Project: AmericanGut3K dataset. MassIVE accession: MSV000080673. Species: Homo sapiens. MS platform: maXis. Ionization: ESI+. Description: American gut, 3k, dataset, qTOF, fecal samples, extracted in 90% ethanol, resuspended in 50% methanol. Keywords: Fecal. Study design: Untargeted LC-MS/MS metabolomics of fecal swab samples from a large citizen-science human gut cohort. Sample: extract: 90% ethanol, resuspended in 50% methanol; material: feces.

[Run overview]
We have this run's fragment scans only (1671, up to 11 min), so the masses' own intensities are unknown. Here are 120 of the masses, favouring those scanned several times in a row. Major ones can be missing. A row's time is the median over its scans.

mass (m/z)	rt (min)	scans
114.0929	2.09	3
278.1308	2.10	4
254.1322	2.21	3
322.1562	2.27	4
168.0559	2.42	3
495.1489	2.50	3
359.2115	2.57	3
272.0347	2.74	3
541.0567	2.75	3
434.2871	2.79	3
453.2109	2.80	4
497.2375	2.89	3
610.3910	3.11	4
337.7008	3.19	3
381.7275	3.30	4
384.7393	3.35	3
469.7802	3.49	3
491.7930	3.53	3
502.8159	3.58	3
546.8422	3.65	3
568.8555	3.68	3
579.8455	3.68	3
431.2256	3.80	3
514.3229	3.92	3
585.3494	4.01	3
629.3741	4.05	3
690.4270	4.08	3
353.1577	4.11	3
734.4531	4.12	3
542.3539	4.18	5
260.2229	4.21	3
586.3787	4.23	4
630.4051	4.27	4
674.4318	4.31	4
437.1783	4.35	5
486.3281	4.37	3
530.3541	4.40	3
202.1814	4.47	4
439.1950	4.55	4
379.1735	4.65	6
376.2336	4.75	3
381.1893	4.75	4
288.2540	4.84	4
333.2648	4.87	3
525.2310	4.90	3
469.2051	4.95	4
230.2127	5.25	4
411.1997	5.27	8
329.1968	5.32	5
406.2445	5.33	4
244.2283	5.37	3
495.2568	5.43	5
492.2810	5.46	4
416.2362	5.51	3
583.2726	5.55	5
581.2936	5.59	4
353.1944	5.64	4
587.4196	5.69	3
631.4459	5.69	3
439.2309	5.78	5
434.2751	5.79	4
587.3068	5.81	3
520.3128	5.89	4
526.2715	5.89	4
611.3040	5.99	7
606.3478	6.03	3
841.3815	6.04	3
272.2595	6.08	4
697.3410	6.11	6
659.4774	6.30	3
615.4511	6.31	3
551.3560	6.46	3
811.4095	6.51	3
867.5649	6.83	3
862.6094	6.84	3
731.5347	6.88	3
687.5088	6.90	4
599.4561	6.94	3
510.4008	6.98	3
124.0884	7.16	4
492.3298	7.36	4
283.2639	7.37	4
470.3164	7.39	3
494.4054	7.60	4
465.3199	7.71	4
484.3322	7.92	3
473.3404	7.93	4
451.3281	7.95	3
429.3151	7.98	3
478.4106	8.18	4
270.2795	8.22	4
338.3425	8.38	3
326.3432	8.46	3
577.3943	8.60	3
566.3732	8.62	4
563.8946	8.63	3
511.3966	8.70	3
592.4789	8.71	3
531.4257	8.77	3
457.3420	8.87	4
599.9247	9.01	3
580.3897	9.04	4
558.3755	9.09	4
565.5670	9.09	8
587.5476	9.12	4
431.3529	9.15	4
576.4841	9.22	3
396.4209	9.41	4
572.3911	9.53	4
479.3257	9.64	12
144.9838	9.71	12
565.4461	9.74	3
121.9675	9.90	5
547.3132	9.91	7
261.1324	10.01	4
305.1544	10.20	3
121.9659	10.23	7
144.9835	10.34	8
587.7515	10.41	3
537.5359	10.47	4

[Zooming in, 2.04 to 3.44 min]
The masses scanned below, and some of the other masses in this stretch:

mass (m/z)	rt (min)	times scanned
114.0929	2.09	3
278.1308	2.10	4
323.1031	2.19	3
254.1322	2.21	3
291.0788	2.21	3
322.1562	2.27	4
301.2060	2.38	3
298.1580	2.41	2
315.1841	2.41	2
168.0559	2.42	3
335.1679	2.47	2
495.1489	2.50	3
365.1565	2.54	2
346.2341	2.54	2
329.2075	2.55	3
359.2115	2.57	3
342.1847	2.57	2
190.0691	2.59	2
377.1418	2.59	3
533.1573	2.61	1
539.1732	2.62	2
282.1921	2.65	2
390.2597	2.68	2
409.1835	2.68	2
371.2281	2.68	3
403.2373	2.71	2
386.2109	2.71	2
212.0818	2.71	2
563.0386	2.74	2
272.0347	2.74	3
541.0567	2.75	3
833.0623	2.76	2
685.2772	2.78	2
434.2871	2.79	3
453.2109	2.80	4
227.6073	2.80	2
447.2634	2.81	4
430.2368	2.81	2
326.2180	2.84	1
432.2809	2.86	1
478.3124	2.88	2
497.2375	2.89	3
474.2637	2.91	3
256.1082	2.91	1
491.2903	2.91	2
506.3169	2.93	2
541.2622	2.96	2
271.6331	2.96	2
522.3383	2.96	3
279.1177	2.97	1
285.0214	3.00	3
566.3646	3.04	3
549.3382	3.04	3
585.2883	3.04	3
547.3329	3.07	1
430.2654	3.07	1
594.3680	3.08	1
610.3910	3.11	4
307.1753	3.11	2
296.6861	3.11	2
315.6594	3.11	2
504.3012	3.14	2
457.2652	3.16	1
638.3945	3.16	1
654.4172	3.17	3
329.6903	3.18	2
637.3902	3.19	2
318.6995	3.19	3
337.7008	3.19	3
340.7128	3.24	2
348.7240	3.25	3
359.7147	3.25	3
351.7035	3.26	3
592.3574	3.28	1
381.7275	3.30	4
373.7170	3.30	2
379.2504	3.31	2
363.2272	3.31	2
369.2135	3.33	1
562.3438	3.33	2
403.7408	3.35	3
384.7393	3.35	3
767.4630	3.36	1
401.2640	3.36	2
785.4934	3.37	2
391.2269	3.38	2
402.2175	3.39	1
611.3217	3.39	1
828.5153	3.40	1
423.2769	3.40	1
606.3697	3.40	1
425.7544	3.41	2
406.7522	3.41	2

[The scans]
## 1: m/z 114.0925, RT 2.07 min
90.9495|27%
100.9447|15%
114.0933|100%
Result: Likely inorganic or metal-containing ion. Confidence 0.80.

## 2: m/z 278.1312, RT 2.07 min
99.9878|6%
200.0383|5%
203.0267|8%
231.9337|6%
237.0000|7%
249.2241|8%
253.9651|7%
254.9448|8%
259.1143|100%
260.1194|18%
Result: Ranked ion formulas (unconfirmed): C14H20N3OS+ 0.12. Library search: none.

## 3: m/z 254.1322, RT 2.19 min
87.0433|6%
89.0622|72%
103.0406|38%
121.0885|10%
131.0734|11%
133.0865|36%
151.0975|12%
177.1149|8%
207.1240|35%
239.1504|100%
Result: Small ions: 87.0433 C4H7O2+. No formula scored well. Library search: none.

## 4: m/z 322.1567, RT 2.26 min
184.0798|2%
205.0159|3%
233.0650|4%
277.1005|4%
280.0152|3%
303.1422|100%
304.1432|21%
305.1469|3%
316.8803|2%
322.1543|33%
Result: Ion formula probably C19H20N3O2+. This scan alone may not settle the call.

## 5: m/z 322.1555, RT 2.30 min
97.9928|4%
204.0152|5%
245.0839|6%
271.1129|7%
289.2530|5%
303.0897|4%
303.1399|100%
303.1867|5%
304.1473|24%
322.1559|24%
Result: Ion formula probably C19H20N3O2+. This scan alone may not settle the call.

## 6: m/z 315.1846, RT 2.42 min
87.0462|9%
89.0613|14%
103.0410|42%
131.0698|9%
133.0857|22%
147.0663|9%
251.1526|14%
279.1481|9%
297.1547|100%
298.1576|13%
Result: Probably not a sample metabolite as such: magnesium adduct ion, MgC15H31O3S+. Confidence 0.50.

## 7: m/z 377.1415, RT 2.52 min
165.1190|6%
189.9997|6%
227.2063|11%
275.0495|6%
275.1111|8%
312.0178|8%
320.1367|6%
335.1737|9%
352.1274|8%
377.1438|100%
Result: Ion formula probably C14H26NaO10+. This scan alone may not settle the call.

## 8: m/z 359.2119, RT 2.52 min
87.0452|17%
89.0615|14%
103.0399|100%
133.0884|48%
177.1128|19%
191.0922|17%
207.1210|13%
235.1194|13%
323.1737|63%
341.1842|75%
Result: Probably not a sample metabolite as such: magnesium adduct ion, MgC17H35O4S+. This scan alone may not settle the call. Confidence 0.78.

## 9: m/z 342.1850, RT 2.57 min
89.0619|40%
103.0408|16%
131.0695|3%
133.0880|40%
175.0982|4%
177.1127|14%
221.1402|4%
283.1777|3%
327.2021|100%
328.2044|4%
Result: Probably not a sample metabolite as such: magnesium adduct ion, MgC18H28N3S+. Confidence 0.64.

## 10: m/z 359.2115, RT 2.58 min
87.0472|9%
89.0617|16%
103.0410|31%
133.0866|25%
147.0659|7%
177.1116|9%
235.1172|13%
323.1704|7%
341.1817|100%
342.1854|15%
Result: Probably not a sample metabolite as such: magnesium adduct ion, MgC17H35O4S+. Confidence 0.81.

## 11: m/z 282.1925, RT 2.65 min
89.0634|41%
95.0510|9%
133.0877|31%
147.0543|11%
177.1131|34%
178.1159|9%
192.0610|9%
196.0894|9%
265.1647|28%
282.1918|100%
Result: Ion formula probably C12H28NO6+. This scan alone may not settle the call.

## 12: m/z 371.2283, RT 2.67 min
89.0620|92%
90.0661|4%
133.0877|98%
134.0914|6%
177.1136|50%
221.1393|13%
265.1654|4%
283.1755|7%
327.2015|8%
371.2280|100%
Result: The ion is C16H35O9+. This scan alone may not settle the call. Much of the strong signal is not assigned to this ion.

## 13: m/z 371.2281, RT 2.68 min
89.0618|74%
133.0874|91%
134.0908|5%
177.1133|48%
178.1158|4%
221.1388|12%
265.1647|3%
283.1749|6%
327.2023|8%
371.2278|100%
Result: The ion is C16H35O9+. This scan alone may not settle the call.

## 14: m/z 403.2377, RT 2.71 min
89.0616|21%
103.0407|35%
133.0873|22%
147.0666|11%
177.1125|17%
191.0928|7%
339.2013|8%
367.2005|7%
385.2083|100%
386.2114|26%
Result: Probably not a sample metabolite as such: magnesium adduct ion, MgC14H36N4O6Na+. Confidence 0.73.

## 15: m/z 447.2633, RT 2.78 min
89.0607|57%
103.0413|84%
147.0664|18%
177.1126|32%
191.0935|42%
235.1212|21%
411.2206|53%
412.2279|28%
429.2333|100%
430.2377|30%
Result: No formula scored well. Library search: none.

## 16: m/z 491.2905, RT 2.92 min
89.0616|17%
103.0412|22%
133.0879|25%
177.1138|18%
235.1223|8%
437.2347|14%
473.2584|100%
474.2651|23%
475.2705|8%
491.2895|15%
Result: Ion formula probably C28H44O5P+. This spectrum alone may not be enough to confirm it. Much of the strong signal is not assigned to this ion.

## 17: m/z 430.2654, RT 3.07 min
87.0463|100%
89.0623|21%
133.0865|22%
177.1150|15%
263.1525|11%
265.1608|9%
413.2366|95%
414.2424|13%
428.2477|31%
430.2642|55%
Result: Ion formula probably C18H40NO10+. This ion alone may not settle the call.

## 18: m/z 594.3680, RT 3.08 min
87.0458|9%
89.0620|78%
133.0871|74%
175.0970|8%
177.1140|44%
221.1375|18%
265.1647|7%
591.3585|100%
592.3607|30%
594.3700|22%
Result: Ion formula probably C25H56NO14+. This scan alone may not settle the call. Much of the strong signal is not assigned to this ion.

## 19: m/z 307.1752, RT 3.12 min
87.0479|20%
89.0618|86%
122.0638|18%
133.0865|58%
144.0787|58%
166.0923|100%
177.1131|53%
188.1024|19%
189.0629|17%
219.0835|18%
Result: No formula scored well. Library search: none.

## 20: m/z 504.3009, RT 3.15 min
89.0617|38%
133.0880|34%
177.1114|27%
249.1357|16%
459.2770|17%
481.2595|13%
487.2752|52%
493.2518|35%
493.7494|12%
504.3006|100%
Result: Ion formula probably C21H46NO12+. This scan alone may not settle the call.

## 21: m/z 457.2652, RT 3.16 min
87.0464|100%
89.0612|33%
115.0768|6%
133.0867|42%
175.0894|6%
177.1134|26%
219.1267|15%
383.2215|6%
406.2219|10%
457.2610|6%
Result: Ion formula probably C20H41O11+. This scan alone may not settle the call. Much of the strong signal is not assigned to this ion.

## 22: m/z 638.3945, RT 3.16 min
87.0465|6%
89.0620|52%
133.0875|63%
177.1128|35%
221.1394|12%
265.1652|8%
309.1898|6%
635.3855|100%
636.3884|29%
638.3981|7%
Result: Ion formula probably C27H60NO15+. Much of the strong signal is not assigned to this ion.

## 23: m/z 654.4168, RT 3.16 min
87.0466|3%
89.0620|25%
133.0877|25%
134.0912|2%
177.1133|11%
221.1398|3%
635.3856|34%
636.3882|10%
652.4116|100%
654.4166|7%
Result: Ion formula probably C28H62NO15+. The selected precursor is its M+2 isotope peak. Confidence 0.85.

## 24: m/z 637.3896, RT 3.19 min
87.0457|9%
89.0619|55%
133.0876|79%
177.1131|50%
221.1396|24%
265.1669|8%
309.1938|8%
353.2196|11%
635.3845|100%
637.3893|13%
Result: Ion formula probably C28H59O15+. The selected precursor is its M+2 isotope peak.

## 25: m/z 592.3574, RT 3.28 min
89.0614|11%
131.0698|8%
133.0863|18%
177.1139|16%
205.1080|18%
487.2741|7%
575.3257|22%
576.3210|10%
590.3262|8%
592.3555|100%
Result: Ion formula probably C25H54NO14+. This scan alone may not settle the call.

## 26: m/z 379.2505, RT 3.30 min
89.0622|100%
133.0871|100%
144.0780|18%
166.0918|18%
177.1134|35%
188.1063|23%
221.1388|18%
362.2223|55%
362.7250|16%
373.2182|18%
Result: Ion formula probably C22H35O5+. This scan alone may not settle the call. Much of the strong signal is not assigned to this ion.

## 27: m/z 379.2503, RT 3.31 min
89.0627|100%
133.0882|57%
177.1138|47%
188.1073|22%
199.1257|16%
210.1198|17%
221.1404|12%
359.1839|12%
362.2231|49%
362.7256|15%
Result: Ion formula probably C22H35O5+. This scan alone may not settle the call. Much of the strong signal is not assigned to this ion.

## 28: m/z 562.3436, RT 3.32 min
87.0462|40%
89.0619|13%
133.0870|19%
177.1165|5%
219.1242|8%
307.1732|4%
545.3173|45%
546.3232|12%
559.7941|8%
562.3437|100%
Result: The ion is C24H52NO13+. This scan alone may not settle the call.

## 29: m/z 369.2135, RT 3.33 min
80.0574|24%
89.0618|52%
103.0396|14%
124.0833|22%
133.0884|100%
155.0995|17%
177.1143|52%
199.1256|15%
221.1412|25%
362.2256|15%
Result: Probably not a sample metabolite as such: magnesium adduct ion, MgC15H36NO5Cl+. Confidence 0.52.

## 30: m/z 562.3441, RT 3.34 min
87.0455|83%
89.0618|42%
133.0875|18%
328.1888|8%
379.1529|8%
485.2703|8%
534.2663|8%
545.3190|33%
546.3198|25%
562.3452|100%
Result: The ion is C24H52NO13+. This scan alone may not settle the call.

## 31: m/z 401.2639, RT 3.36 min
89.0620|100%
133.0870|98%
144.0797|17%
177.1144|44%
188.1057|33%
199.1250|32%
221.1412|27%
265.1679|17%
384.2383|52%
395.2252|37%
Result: Ion formula probably C20H37N2O6+. This scan alone may not settle the call.

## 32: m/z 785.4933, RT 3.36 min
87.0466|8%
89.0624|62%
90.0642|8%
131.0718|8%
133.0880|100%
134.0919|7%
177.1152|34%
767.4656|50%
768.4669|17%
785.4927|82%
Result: Ion formula probably C34H74NO18+. The selected precursor is its M+1 isotope peak. Confidence 0.68.

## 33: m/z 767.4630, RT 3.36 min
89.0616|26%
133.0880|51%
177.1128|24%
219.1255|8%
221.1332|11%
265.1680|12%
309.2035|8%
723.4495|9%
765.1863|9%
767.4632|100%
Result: Ion formula probably C34H71O18+. This scan alone may not settle the call.

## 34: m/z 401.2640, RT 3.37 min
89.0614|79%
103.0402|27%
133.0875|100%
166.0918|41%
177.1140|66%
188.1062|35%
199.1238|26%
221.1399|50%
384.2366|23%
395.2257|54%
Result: Ion formula probably C20H37N2O6+. This scan alone may not settle the call.

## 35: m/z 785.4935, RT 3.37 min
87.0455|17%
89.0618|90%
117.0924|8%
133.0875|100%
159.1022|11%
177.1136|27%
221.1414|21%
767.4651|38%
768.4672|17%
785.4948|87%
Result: Ion formula probably C34H74NO18+. The selected precursor is its M+1 isotope peak. Confidence 0.51.

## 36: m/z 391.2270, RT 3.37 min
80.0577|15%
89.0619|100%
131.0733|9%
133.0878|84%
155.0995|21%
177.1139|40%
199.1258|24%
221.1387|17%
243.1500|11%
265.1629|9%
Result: Probably not a sample metabolite as such: magnesium adduct ion, MgC14H36N2O7Na+. Confidence 0.58.

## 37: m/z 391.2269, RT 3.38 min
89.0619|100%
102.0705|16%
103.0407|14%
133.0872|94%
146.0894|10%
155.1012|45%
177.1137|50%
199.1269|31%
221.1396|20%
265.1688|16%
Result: Probably not a sample metabolite as such: magnesium adduct ion, MgC14H36N2O7Na+. Confidence 0.58.

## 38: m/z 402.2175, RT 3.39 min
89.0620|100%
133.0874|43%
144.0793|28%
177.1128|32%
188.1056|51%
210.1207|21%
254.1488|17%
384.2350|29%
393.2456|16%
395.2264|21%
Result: Probably not a sample metabolite as such: magnesium adduct ion, MgC12H34N4O9+. Confidence 0.68.

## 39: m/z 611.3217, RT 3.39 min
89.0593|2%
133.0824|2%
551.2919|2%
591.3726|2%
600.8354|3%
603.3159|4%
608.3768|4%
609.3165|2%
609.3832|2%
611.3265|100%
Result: Ion formula probably C26H52NaO14+. This ion alone may not settle the call.

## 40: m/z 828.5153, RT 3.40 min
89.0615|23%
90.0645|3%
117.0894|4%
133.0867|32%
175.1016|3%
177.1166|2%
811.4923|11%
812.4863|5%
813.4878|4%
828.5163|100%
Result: Ion formula probably C36H78NO19+. This scan alone may not settle the call.

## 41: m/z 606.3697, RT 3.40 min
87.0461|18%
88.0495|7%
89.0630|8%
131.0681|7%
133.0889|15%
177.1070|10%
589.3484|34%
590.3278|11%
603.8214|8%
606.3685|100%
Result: Ion formula probably C26H56NO14+. This scan alone may not settle the call.

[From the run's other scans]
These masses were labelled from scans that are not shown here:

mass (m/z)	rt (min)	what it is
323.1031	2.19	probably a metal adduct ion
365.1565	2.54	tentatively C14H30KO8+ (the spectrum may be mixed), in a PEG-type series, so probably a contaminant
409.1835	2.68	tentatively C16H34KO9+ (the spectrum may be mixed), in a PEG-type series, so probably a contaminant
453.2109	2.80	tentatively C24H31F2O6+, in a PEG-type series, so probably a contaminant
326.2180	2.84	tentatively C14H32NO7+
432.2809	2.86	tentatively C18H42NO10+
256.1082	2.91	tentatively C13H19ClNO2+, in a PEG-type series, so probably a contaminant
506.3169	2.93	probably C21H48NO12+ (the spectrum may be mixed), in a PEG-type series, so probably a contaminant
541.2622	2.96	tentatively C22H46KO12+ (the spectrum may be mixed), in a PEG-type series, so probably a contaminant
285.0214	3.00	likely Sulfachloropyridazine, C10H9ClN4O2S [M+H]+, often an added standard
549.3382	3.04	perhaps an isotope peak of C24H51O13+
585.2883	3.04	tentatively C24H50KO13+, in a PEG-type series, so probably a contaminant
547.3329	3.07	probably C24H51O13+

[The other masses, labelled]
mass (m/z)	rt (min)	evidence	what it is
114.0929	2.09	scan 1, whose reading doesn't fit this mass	unknown
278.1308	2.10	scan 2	unknown
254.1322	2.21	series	probably a PEG-type polymer or detergent, one of a series 44.026 Da apart in neutral mass
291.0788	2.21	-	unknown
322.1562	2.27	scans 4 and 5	tentatively C19H20N3O2+
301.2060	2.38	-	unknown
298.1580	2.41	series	probably a PEG-type polymer or detergent, one of a series 44.026 Da apart in neutral mass
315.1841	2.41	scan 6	probably a magnesium adduct ion
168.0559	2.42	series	probably a PEG-type polymer or detergent, one of a series 44.026 Da apart in neutral mass
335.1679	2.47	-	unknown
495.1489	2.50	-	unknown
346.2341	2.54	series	probably a PEG-type polymer or detergent, one of a series 44.026 Da apart in neutral mass
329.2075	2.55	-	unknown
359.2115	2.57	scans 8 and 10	probably a magnesium adduct ion
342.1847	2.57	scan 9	probably a magnesium adduct ion, in a PEG-type series, so probably a contaminant
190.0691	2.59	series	probably a PEG-type polymer or detergent, one of a series 44.026 Da apart in neutral mass
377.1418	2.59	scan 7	tentatively C14H26NaO10+
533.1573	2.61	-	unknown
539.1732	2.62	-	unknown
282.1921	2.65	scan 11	tentatively C12H28NO6+
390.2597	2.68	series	probably a PEG-type polymer or detergent, one of a series 44.026 Da apart in neutral mass
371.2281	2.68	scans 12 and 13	probably C16H35O9+ (the spectrum may be mixed)
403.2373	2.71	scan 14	probably a magnesium adduct ion
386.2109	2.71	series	probably a PEG-type polymer or detergent, one of a series 44.026 Da apart in neutral mass
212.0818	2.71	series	probably a PEG-type polymer or detergent, one of a series 44.026 Da apart in neutral mass
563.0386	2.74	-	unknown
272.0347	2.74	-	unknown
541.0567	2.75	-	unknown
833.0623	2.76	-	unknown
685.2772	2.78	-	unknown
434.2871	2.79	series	probably a PEG-type polymer or detergent, one of a series 44.026 Da apart in neutral mass
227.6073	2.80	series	probably a PEG-type polymer or detergent, one of a series 44.026 Da apart in neutral mass
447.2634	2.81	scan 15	unknown
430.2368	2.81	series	probably a PEG-type polymer or detergent, one of a series 44.026 Da apart in neutral mass
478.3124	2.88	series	probably a PEG-type polymer or detergent, one of a series 44.026 Da apart in neutral mass
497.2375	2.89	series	probably a PEG-type polymer or detergent, one of a series 44.026 Da apart in neutral mass
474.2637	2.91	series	probably a PEG-type polymer or detergent, one of a series 44.026 Da apart in neutral mass
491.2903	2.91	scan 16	tentatively C28H44O5P+ (the spectrum may be mixed)
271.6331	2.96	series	probably a PEG-type polymer or detergent, one of a series 44.026 Da apart in neutral mass
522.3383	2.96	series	probably a PEG-type polymer or detergent, one of a series 44.026 Da apart in neutral mass
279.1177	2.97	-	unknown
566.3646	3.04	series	probably a PEG-type polymer or detergent, one of a series 44.026 Da apart in neutral mass
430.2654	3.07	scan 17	tentatively C18H40NO10+
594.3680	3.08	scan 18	tentatively C25H56NO14+ (the spectrum may be mixed), in a PEG-type series, so probably a contaminant
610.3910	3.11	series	probably a PEG-type polymer or detergent, one of a series 44.026 Da apart in neutral mass
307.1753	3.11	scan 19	unknown
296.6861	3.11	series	probably a PEG-type polymer or detergent, one of a series 44.026 Da apart in neutral mass
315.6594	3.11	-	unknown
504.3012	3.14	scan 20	tentatively C21H46NO12+
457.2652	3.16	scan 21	tentatively C20H41O11+ (the spectrum may be mixed), in a PEG-type series, so probably a contaminant
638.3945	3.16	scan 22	tentatively C27H60NO15+ (the spectrum may be mixed), in a PEG-type series, so probably a contaminant
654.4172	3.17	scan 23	perhaps an isotope peak of C28H62NO15+, in a PEG-type series, so probably a contaminant
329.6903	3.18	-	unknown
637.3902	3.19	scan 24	perhaps an isotope peak of C28H59O15+
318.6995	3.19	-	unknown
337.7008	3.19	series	probably a PEG-type polymer or detergent, one of a series 44.026 Da apart in neutral mass
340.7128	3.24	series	probably a PEG-type polymer or detergent, one of a series 44.026 Da apart in neutral mass
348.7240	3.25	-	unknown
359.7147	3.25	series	probably a PEG-type polymer or detergent, one of a series 44.026 Da apart in neutral mass
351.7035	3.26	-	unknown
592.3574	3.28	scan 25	tentatively C25H54NO14+
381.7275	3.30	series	probably a PEG-type polymer or detergent, one of a series 44.026 Da apart in neutral mass
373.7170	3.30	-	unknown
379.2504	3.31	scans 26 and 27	tentatively C22H35O5+ (the spectrum may be mixed), in a PEG-type series, so probably a contaminant
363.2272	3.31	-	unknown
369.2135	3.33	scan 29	probably a magnesium adduct ion, in a PEG-type series, so probably a contaminant
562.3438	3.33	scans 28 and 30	probably C24H52NO13+
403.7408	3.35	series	probably a PEG-type polymer or detergent, one of a series 44.026 Da apart in neutral mass
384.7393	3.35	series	probably a PEG-type polymer or detergent, one of a series 44.026 Da apart in neutral mass
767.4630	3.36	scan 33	tentatively C34H71O18+
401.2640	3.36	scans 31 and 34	tentatively C20H37N2O6+
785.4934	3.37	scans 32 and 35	perhaps an isotope peak of C34H74NO18+
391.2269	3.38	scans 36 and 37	probably a magnesium adduct ion, in a PEG-type series, so probably a contaminant
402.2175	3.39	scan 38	probably a magnesium adduct ion
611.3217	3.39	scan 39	tentatively C26H52NaO14+
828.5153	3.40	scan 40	tentatively C36H78NO19+
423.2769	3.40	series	probably a PEG-type polymer or detergent, one of a series 44.026 Da apart in neutral mass
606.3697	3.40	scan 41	tentatively C26H56NO14+
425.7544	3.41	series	probably a PEG-type polymer or detergent, one of a series 44.026 Da apart in neutral mass
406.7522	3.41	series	probably a PEG-type polymer or detergent, one of a series 44.026 Da apart in neutral mass